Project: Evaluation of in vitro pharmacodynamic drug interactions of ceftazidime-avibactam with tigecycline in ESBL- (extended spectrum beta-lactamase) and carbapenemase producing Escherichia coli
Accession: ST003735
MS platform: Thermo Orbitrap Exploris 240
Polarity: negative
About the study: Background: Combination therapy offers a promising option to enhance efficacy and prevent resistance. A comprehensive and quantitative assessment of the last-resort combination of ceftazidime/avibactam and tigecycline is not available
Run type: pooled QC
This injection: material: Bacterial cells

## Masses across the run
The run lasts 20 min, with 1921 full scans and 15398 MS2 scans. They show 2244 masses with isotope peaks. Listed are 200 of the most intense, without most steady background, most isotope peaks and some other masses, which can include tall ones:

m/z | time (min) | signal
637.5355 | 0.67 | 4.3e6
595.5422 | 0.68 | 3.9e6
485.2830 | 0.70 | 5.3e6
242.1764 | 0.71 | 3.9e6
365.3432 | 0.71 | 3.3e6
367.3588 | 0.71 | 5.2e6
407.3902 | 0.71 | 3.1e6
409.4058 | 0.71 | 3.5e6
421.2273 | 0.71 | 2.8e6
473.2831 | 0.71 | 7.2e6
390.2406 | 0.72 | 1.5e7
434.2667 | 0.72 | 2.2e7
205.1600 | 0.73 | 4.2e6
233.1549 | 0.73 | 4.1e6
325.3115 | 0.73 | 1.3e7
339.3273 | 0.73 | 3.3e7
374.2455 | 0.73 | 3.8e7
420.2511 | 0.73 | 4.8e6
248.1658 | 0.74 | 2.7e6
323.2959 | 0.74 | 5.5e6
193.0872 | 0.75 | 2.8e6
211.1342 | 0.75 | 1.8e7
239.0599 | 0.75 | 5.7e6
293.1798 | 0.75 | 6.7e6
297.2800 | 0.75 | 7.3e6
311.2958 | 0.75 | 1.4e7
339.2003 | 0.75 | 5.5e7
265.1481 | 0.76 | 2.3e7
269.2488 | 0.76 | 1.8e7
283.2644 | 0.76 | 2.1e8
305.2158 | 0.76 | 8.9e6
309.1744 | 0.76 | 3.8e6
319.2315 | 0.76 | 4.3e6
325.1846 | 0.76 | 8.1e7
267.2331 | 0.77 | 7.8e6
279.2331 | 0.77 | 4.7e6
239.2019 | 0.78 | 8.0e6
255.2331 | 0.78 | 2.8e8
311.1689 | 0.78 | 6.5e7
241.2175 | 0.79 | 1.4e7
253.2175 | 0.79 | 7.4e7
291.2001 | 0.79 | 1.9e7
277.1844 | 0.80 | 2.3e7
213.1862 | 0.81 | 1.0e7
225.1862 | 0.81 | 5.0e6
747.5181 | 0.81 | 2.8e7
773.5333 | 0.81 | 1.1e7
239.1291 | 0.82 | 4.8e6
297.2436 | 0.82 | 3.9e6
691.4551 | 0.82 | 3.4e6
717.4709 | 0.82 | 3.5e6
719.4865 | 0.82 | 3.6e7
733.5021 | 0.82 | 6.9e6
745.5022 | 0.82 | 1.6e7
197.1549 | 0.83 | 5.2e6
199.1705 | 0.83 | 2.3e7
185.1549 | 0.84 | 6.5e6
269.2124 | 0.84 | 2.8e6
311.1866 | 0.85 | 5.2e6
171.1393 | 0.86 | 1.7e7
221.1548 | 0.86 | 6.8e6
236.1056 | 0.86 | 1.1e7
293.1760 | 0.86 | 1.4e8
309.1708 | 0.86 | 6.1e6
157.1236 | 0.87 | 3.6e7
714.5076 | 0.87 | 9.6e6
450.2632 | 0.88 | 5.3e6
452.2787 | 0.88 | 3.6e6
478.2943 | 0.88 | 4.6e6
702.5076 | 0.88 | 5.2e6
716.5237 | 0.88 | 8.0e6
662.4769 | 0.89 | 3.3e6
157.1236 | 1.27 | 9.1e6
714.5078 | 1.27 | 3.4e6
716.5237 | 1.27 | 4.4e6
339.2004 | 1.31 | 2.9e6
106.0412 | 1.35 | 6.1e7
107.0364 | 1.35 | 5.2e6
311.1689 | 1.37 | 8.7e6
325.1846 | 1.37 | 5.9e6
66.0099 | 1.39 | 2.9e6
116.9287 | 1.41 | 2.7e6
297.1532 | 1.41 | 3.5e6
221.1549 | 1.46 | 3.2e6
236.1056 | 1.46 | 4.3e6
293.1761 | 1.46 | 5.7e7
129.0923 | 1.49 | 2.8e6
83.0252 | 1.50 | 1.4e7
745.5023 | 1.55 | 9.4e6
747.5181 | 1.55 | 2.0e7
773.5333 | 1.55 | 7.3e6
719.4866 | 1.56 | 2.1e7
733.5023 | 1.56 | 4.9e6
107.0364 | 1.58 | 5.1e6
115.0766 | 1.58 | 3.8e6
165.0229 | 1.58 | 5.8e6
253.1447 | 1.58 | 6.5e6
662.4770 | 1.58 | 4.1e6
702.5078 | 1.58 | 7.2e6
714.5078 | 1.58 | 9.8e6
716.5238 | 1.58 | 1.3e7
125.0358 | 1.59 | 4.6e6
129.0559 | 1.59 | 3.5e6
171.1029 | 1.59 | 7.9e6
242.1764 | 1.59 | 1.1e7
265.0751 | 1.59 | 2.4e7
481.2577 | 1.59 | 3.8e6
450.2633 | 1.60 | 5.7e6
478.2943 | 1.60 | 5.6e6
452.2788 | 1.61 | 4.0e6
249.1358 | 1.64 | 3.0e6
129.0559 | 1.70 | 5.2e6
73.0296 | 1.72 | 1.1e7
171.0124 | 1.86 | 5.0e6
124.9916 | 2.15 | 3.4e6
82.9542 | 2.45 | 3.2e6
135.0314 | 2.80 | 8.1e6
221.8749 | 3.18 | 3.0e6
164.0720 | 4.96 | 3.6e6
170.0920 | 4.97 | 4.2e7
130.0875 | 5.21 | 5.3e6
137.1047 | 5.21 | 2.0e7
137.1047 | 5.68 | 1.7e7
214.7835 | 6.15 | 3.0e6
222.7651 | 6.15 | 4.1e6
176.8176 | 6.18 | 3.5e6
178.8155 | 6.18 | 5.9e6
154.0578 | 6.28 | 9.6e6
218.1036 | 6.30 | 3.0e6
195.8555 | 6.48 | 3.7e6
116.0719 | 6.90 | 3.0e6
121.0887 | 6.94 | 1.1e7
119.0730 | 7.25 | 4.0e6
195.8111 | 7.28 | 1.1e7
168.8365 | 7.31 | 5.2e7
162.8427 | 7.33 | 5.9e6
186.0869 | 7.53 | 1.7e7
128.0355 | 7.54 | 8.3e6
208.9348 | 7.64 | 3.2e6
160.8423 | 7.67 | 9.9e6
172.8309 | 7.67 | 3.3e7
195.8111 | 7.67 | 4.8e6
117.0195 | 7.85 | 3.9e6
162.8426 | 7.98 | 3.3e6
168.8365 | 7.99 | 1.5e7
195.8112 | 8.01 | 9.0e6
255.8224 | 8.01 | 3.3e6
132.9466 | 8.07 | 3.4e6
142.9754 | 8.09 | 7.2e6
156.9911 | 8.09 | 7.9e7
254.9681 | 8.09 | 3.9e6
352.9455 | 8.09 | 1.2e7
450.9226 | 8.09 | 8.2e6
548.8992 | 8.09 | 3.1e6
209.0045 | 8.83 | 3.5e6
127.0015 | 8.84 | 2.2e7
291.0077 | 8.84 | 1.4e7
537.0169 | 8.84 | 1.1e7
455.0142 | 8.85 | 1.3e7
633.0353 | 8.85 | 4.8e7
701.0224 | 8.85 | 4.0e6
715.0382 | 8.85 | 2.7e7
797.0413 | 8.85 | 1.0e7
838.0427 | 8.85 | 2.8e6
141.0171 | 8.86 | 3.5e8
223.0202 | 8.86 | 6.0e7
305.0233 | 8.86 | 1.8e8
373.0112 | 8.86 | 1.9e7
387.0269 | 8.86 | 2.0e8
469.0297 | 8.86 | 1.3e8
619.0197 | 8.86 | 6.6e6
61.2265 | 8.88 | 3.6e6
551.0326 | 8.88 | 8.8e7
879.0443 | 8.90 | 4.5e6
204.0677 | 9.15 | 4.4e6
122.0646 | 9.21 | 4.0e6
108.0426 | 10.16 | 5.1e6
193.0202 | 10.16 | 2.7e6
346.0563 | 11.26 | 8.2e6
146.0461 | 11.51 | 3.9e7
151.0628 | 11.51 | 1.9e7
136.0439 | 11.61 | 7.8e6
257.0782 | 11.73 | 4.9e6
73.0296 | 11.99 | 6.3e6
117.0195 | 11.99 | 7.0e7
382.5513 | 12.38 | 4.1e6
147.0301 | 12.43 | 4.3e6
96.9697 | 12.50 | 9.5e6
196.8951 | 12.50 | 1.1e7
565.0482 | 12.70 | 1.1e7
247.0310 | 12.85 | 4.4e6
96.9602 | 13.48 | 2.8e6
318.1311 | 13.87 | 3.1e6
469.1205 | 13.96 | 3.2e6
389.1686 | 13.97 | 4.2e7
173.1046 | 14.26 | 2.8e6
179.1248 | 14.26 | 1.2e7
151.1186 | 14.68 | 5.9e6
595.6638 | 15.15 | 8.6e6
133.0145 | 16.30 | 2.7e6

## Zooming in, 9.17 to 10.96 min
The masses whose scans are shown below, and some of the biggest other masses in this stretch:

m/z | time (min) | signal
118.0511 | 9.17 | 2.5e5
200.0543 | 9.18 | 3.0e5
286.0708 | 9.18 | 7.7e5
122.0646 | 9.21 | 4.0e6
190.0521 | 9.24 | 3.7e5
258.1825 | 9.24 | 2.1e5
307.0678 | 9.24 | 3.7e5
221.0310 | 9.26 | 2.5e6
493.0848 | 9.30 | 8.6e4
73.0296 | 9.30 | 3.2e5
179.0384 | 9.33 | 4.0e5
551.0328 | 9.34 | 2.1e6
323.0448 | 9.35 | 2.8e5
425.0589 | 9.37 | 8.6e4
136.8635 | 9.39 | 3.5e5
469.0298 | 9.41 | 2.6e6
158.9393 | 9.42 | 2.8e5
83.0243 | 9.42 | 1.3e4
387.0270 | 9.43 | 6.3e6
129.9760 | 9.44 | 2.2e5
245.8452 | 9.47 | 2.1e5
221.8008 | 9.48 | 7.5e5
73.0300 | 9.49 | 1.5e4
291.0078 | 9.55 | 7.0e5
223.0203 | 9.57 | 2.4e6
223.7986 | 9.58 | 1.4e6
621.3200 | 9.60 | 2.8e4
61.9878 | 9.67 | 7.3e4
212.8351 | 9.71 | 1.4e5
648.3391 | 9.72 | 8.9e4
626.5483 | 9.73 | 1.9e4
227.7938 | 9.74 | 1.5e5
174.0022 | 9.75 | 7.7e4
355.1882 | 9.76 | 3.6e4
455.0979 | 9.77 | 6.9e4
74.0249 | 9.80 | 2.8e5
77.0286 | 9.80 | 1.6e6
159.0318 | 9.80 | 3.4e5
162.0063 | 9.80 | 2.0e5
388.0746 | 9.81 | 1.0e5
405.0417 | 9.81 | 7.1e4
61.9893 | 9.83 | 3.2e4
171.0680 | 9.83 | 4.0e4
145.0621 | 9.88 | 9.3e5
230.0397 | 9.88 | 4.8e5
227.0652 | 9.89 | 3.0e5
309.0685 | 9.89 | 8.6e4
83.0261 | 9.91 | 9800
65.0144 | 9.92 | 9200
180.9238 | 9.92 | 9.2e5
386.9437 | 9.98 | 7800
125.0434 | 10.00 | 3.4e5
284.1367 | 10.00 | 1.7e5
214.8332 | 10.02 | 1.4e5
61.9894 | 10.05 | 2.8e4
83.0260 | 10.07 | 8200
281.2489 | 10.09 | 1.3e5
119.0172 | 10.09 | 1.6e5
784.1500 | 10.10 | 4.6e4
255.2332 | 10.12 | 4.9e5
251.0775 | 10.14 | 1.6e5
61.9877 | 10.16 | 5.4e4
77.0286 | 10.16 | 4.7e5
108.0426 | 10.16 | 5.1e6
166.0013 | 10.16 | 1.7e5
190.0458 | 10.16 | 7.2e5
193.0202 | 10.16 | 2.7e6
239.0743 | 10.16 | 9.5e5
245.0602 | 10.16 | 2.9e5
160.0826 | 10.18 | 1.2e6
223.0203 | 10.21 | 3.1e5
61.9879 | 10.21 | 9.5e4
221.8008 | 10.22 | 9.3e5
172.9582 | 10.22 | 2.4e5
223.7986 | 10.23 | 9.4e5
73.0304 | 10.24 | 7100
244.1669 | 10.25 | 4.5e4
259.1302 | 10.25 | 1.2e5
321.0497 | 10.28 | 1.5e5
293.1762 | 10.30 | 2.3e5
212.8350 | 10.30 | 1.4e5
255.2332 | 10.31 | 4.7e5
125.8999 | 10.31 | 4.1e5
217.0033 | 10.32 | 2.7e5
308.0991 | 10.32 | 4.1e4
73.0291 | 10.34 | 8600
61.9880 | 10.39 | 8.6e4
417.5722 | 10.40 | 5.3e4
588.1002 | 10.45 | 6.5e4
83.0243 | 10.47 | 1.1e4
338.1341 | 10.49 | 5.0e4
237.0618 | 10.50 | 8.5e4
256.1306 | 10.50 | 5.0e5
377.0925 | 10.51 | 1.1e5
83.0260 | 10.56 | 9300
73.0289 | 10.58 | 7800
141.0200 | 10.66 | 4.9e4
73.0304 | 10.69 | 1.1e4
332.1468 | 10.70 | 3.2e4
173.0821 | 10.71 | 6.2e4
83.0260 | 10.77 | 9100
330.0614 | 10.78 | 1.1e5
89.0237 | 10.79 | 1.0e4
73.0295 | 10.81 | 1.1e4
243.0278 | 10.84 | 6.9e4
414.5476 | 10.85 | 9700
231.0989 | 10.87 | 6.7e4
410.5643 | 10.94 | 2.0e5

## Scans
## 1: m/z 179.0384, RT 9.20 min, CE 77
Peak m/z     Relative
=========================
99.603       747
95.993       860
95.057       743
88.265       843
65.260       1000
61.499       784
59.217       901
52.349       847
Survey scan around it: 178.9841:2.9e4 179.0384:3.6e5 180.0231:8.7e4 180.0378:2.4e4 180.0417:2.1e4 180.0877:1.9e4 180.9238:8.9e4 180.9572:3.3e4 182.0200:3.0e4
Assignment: Ion formula probably C6H11O4S-. This scan alone may not settle the call. Much of the strong signal is not assigned to this ion.

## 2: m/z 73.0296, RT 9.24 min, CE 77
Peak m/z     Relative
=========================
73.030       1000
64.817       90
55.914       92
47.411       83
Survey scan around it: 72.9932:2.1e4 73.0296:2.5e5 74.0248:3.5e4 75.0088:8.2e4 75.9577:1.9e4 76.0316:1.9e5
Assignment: Ion formula probably C3H5O2-. This scan alone may not settle the call.

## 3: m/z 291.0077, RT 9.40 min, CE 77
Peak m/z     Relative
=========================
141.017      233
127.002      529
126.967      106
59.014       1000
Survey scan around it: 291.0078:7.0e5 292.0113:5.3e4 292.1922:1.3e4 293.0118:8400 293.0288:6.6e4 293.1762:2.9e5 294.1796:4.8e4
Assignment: The ion is C7H14Cl2N2O4P-. This scan alone may not settle the call.

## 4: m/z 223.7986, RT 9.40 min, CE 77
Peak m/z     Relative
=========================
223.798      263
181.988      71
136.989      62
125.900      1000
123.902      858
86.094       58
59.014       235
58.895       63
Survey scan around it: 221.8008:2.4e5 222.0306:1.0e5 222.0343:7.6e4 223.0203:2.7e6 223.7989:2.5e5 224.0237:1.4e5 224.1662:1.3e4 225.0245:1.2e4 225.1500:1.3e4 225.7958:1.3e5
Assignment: Likely inorganic or metal-containing ion. Estimated probability 0.80.

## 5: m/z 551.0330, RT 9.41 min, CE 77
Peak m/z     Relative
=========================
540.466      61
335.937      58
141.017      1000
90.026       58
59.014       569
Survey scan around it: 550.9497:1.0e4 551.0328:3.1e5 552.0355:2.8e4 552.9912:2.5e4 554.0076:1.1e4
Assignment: Likely salt cluster ion: C14H21O14Na6-. This scan alone may not settle the call. Estimated probability 0.92.

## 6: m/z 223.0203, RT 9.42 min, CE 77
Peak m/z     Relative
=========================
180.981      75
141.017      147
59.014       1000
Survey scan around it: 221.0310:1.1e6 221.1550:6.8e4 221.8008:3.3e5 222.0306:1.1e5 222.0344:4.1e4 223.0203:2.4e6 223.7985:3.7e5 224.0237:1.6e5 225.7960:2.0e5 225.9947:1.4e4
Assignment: Likely salt cluster ion: C6H9O6Na2-. Estimated probability 0.97.

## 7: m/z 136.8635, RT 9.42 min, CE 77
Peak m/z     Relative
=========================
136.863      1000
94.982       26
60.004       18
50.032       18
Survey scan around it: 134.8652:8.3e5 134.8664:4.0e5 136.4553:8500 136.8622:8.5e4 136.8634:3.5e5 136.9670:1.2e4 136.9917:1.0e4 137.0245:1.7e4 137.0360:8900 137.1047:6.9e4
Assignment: Likely inorganic or metal-containing ion. This scan alone may not settle the call. Estimated probability 0.78.

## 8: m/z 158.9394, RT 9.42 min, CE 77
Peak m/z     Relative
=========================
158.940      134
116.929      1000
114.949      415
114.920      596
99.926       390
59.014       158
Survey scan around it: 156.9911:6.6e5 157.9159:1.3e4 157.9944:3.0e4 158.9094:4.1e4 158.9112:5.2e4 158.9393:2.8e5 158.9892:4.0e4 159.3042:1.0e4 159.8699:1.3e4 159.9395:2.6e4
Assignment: Likely inorganic or metal-containing ion. Estimated probability 0.80.

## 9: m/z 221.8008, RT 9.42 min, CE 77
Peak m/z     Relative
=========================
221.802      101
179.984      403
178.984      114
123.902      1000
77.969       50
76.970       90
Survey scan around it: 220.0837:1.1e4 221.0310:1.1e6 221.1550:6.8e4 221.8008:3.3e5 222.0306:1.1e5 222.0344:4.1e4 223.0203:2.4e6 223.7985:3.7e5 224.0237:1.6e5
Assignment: Likely inorganic or metal-containing ion. Estimated probability 0.80.

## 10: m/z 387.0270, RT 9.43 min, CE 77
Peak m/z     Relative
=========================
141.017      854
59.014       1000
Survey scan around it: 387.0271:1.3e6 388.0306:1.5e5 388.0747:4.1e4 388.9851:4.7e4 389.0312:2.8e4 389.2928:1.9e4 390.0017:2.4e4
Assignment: Likely salt cluster ion: C10H15O10Na4-. This scan alone may not settle the call. Estimated probability 0.83.

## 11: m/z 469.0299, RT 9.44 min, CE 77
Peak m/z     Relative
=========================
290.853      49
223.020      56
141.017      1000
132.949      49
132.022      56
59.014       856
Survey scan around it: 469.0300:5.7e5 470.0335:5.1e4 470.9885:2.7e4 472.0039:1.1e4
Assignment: Likely salt cluster ion: C12H18O12Na5-. Estimated probability 0.92.

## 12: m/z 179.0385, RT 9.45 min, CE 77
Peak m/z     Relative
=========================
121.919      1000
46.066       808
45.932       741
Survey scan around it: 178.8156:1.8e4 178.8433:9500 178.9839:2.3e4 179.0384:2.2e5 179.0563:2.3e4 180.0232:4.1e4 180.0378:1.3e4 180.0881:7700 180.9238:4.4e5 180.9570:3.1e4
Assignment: Ion formula probably C6H11O4S-. This scan alone may not settle the call. Much of the strong signal is not assigned to this ion.

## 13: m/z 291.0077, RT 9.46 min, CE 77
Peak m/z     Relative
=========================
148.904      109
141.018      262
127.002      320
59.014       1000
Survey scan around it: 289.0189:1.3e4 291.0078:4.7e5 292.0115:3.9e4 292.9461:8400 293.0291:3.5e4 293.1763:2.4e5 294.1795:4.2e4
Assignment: The ion is C7H14Cl2N2O4P-. This scan alone may not settle the call.

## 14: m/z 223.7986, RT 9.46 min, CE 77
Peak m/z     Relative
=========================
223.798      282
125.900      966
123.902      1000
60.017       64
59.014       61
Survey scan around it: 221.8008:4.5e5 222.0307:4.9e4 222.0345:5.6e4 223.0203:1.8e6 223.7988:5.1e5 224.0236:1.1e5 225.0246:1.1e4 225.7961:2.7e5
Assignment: Likely inorganic or metal-containing ion. This scan alone may not settle the call. Estimated probability 0.78.

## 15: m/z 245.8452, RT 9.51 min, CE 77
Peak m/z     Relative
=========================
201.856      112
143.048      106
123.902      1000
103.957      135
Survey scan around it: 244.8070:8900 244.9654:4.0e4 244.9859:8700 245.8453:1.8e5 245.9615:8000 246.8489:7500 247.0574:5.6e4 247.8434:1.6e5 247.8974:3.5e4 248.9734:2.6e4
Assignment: Likely inorganic or metal-containing ion. Estimated probability 0.80.

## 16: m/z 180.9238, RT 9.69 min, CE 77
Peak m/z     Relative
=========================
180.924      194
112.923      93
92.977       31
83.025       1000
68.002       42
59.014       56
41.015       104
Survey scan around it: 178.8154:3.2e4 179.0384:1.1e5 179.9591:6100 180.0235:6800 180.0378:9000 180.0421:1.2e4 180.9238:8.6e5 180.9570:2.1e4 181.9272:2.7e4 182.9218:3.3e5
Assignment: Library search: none. No formula scored well.

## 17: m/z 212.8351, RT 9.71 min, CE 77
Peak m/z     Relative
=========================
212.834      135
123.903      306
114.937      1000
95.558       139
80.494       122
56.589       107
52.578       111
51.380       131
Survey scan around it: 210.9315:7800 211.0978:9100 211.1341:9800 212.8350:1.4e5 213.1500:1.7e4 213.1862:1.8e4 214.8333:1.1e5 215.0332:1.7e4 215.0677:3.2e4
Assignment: Likely inorganic or metal-containing ion. This scan alone may not settle the call. Estimated probability 0.78.

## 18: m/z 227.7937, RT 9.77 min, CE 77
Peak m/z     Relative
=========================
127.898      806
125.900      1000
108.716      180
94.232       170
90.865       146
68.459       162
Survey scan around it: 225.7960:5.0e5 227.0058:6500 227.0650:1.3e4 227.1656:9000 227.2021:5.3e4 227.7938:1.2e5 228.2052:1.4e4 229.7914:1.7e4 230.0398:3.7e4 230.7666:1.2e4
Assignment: Likely inorganic or metal-containing ion. This scan alone may not settle the call. Estimated probability 0.77.

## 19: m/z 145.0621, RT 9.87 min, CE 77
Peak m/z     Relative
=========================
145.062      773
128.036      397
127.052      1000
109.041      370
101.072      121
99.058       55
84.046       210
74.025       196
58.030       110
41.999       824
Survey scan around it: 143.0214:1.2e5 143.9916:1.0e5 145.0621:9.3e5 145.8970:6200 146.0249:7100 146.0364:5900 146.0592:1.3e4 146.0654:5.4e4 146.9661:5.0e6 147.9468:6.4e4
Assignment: Assigned ions: 127.052 C5H7N2O2-, 41.999 CNO-. The ion is C5H9N2O3-. Estimated probability 1.00. Class: Carboxylic acids and derivatives.

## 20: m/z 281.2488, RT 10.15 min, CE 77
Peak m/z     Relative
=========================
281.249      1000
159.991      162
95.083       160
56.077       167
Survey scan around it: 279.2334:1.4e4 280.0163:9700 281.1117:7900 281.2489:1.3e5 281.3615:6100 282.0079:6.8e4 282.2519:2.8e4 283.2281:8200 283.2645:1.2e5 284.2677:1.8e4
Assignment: Ion formula probably C18H33O2-.

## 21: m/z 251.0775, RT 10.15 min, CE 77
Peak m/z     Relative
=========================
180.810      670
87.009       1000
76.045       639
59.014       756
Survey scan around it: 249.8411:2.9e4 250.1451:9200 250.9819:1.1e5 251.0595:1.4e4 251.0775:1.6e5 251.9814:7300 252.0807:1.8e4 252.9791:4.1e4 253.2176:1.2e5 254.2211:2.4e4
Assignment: Peaks explained: 87.009 C3H3O3-, 59.014 C2H3O2-. The ion is C9H15O8-. Estimated probability 0.92.

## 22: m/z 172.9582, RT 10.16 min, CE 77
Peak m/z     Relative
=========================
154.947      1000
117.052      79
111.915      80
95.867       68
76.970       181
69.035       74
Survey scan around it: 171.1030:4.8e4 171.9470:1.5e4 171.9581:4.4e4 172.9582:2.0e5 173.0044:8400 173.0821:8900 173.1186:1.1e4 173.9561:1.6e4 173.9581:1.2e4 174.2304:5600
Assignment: Likely inorganic or metal-containing ion. Estimated probability 0.65.

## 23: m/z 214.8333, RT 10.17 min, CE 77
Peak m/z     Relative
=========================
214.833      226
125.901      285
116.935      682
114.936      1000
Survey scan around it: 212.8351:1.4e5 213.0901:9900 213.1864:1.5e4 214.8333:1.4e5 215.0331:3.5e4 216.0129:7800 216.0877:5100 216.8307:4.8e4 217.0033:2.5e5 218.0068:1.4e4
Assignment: Likely inorganic or metal-containing ion. Estimated probability 0.80.

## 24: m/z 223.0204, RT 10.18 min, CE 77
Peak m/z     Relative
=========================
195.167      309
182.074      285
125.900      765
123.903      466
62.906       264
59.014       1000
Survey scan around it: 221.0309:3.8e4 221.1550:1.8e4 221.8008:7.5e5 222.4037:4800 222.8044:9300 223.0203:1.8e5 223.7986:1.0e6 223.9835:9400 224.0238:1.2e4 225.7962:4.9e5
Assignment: Likely salt cluster ion: C6H9O6Na2-. Estimated probability 0.97.

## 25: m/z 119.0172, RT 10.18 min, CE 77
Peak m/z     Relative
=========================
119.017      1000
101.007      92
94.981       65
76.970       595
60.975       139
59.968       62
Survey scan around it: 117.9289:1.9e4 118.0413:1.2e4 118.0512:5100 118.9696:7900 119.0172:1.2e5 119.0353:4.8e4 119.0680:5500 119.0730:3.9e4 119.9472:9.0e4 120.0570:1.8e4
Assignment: Fragment formulas: 76.970 CHO2S-, 60.975 CHOS-. Ion formula probably C4H7O2S-. Estimated probability 0.51. Class: Sulfonyls.

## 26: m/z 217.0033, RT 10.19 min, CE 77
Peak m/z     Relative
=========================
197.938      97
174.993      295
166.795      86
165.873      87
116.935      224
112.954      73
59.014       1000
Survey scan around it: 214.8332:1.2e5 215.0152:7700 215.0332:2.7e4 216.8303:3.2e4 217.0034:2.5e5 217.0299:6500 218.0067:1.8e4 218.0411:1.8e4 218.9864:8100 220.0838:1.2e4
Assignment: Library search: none. Candidate ion formulas, none certain: C4H11O6P2- 0.24; C5H5N4O4S- 0.08. Losses from the precursor: C2H2O to 174.993.

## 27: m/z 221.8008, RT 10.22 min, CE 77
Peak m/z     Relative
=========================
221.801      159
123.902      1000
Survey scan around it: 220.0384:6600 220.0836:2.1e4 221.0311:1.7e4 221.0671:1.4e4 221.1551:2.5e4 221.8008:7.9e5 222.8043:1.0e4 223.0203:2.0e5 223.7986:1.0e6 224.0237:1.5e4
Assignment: Likely inorganic or metal-containing ion. Estimated probability 0.65.

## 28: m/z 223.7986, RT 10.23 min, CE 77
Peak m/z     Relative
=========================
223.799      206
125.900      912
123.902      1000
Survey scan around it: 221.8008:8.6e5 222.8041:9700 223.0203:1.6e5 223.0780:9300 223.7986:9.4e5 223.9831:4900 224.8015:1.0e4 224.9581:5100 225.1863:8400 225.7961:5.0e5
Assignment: Likely inorganic or metal-containing ion. Estimated probability 0.65.

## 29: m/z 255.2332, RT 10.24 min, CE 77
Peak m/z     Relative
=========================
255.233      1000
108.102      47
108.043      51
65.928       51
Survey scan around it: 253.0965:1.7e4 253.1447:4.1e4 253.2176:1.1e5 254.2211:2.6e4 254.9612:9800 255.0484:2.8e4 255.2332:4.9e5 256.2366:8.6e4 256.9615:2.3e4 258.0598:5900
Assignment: The ion is C16H31O2-.

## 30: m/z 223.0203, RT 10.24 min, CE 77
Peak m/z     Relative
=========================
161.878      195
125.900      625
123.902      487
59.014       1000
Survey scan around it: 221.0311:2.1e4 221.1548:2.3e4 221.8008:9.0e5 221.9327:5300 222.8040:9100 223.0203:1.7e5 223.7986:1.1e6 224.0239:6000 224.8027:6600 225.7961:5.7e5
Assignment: Likely salt cluster ion: C6H9O6Na2-. Estimated probability 0.97.

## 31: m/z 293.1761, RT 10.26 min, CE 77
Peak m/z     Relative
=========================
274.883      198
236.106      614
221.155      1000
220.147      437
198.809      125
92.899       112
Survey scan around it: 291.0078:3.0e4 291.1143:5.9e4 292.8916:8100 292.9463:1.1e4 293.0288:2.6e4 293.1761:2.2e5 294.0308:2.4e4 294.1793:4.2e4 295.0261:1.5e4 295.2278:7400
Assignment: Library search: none. Candidate ion formulas, none certain: C17H25O4- 0.86.

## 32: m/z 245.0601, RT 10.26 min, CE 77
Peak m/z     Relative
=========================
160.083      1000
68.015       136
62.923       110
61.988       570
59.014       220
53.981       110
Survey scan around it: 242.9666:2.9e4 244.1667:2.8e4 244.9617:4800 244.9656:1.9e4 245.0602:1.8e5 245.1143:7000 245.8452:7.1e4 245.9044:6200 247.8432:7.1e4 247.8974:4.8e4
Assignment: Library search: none. No formula scored well.

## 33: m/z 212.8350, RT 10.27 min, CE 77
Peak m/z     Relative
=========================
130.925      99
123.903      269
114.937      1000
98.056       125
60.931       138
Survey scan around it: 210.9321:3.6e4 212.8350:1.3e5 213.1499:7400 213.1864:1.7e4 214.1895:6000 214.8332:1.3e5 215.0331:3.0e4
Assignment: Likely inorganic or metal-containing ion. Estimated probability 0.65.

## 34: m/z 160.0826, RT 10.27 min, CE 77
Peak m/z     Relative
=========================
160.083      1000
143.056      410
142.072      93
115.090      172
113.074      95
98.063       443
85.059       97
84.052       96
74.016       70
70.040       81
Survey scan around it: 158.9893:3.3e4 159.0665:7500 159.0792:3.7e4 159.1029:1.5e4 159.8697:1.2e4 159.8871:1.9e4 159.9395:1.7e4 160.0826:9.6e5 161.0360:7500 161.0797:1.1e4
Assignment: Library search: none. No formula scored well. Losses from the precursor: NH3 to 143.056, H2O to 142.072.

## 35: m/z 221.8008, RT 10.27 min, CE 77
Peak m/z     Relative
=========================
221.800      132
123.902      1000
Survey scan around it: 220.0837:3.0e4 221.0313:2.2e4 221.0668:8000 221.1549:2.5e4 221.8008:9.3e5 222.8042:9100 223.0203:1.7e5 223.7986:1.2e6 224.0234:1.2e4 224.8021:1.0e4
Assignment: Likely inorganic or metal-containing ion. Estimated probability 0.65.

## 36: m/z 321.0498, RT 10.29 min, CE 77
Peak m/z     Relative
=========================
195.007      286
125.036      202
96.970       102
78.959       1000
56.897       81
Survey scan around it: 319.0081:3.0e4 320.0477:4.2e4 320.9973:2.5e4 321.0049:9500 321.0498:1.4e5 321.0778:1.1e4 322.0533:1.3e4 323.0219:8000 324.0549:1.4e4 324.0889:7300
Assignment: Peaks explained: 195.007 C5H8O6P-, 125.036 C5H5N2O2-, 78.959 O3P-. The ion is C10H14N2O8P-. Estimated probability 1.00. Class: Pyrimidine nucleotides.

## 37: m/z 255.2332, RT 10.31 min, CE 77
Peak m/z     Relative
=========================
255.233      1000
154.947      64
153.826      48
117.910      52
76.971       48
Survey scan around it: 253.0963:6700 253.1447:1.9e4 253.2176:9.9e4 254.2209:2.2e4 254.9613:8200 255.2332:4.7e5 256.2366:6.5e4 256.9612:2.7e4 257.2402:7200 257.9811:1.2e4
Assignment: The ion is C16H31O2-.

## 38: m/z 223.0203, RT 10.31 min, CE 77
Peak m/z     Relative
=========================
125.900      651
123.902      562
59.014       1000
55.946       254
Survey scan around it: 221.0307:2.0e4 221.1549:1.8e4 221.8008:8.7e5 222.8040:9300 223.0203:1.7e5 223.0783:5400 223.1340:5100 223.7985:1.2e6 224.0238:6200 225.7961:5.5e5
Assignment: Likely salt cluster ion: C6H9O6Na2-. Estimated probability 0.97.

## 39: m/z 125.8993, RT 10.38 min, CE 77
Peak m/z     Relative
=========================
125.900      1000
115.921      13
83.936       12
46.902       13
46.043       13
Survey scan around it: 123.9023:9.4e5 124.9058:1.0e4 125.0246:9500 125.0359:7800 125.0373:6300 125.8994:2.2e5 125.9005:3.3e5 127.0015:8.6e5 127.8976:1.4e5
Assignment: Likely inorganic or metal-containing ion. Estimated probability 0.65.

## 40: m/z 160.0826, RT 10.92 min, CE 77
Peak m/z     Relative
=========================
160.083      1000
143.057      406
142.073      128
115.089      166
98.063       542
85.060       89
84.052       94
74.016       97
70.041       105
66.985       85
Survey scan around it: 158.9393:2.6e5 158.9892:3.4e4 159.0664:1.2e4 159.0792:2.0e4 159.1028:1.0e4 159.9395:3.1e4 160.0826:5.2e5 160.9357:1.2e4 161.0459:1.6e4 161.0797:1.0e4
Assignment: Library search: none. No formula scored well. Losses from the precursor: NH3 to 143.057, H2O to 142.073.

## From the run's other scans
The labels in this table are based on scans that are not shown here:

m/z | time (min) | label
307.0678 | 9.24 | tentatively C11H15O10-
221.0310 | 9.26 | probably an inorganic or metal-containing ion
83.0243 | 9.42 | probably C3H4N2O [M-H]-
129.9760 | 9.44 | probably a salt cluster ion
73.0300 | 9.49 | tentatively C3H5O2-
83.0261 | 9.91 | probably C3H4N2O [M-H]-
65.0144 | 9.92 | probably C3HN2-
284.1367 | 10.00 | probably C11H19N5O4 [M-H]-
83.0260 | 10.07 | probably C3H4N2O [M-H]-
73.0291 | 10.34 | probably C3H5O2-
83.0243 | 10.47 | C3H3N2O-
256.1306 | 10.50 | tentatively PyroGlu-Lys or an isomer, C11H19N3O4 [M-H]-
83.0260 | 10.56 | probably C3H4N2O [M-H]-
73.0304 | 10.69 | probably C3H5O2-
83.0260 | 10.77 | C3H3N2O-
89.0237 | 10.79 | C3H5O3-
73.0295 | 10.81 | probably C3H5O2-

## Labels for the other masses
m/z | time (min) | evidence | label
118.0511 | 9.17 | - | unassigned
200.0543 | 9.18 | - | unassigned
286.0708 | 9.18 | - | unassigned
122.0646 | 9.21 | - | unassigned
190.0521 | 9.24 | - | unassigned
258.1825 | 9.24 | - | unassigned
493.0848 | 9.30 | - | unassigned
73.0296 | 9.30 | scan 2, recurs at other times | tentatively C3H5O2- (perhaps background, or a peak's tail)
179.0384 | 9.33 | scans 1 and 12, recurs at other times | tentatively C6H11O4S- (the spectrum may be mixed) (perhaps background, or a peak's tail)
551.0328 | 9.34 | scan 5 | probably a salt cluster ion
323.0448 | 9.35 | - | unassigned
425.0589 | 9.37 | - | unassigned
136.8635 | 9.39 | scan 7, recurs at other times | probably an inorganic or metal-containing ion (perhaps background, or a peak's tail)
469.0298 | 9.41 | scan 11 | probably a salt cluster ion
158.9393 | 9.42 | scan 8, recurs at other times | probably an inorganic or metal-containing ion (perhaps background, or a peak's tail)
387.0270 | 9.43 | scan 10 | probably a salt cluster ion
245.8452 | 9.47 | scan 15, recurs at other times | probably an inorganic or metal-containing ion (perhaps background, or a peak's tail)
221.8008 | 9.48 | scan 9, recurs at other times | probably an inorganic or metal-containing ion (perhaps background, or a peak's tail)
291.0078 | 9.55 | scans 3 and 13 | probably C7H14Cl2N2O4P-
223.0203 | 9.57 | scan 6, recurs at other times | probably a salt cluster ion (perhaps background, or a peak's tail)
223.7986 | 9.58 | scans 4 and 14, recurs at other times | probably an inorganic or metal-containing ion (perhaps background, or a peak's tail)
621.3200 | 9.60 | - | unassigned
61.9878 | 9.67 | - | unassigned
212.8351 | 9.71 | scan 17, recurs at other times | probably an inorganic or metal-containing ion (perhaps background, or a peak's tail)
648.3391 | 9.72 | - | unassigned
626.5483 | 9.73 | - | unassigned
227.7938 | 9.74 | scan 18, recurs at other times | probably an inorganic or metal-containing ion (perhaps background, or a peak's tail)
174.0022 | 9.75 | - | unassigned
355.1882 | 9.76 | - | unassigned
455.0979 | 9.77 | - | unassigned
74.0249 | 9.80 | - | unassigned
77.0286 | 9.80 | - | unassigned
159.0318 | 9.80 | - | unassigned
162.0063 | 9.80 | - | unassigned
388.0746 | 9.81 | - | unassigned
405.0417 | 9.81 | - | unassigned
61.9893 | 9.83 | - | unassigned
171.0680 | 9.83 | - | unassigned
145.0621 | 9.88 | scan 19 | C5H9N2O3-
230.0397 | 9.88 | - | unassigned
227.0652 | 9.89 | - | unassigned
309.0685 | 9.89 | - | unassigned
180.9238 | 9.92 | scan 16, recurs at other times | unassigned (perhaps background, or a peak's tail)
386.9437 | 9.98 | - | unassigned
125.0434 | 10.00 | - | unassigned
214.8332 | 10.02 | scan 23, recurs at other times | probably an inorganic or metal-containing ion (perhaps background, or a peak's tail)
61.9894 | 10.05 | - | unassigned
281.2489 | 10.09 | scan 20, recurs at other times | tentatively C18H33O2- (perhaps background, or a peak's tail)
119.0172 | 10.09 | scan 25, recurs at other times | tentatively C4H7O2S- (perhaps background, or a peak's tail)
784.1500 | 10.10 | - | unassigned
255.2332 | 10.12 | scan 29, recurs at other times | probably C16H31O2- (perhaps background, or a peak's tail)
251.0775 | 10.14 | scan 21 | C9H15O8-
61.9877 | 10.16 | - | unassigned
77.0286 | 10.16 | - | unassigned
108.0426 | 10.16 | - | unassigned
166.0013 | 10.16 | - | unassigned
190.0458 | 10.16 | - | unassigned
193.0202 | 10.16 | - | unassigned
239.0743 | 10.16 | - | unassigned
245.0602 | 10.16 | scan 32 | unassigned
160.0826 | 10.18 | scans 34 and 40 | unassigned
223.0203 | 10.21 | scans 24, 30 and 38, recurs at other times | probably a salt cluster ion (perhaps background, or a peak's tail)
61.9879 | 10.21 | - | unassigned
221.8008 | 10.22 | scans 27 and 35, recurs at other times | probably an inorganic or metal-containing ion (perhaps background, or a peak's tail)
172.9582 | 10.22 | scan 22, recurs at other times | probably an inorganic or metal-containing ion (perhaps background, or a peak's tail)
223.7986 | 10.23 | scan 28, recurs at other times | probably an inorganic or metal-containing ion (perhaps background, or a peak's tail)
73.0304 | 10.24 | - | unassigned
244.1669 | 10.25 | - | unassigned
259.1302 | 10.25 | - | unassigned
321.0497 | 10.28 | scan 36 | C10H14N2O8P-
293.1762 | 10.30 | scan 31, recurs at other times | unassigned (perhaps background, or a peak's tail)
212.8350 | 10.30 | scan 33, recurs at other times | probably an inorganic or metal-containing ion (perhaps background, or a peak's tail)
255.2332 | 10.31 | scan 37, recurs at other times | probably C16H31O2- (perhaps background, or a peak's tail)
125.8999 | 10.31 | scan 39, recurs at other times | probably an inorganic or metal-containing ion (perhaps background, or a peak's tail)
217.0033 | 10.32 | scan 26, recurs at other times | unassigned (perhaps background, or a peak's tail)
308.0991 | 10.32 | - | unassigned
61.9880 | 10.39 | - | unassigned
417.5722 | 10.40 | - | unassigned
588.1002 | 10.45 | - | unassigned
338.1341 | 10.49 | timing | probably [M-H+CH3COONa]- of the molecule that gives 256.1306 (tentatively PyroGlu-Lys or an isomer)
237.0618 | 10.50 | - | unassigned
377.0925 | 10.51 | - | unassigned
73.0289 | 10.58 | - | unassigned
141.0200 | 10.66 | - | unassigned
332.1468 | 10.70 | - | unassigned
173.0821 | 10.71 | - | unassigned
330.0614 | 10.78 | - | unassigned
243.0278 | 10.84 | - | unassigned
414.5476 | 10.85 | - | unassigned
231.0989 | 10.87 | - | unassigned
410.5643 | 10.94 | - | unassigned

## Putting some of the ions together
- At 10.50 min, 2 masses probably come from one molecule, tentatively PyroGlu-Lys or an isomer (C11H19N3O4): 256.1306 [M-H]- and 338.1341 [M-H+CH3COONa]-.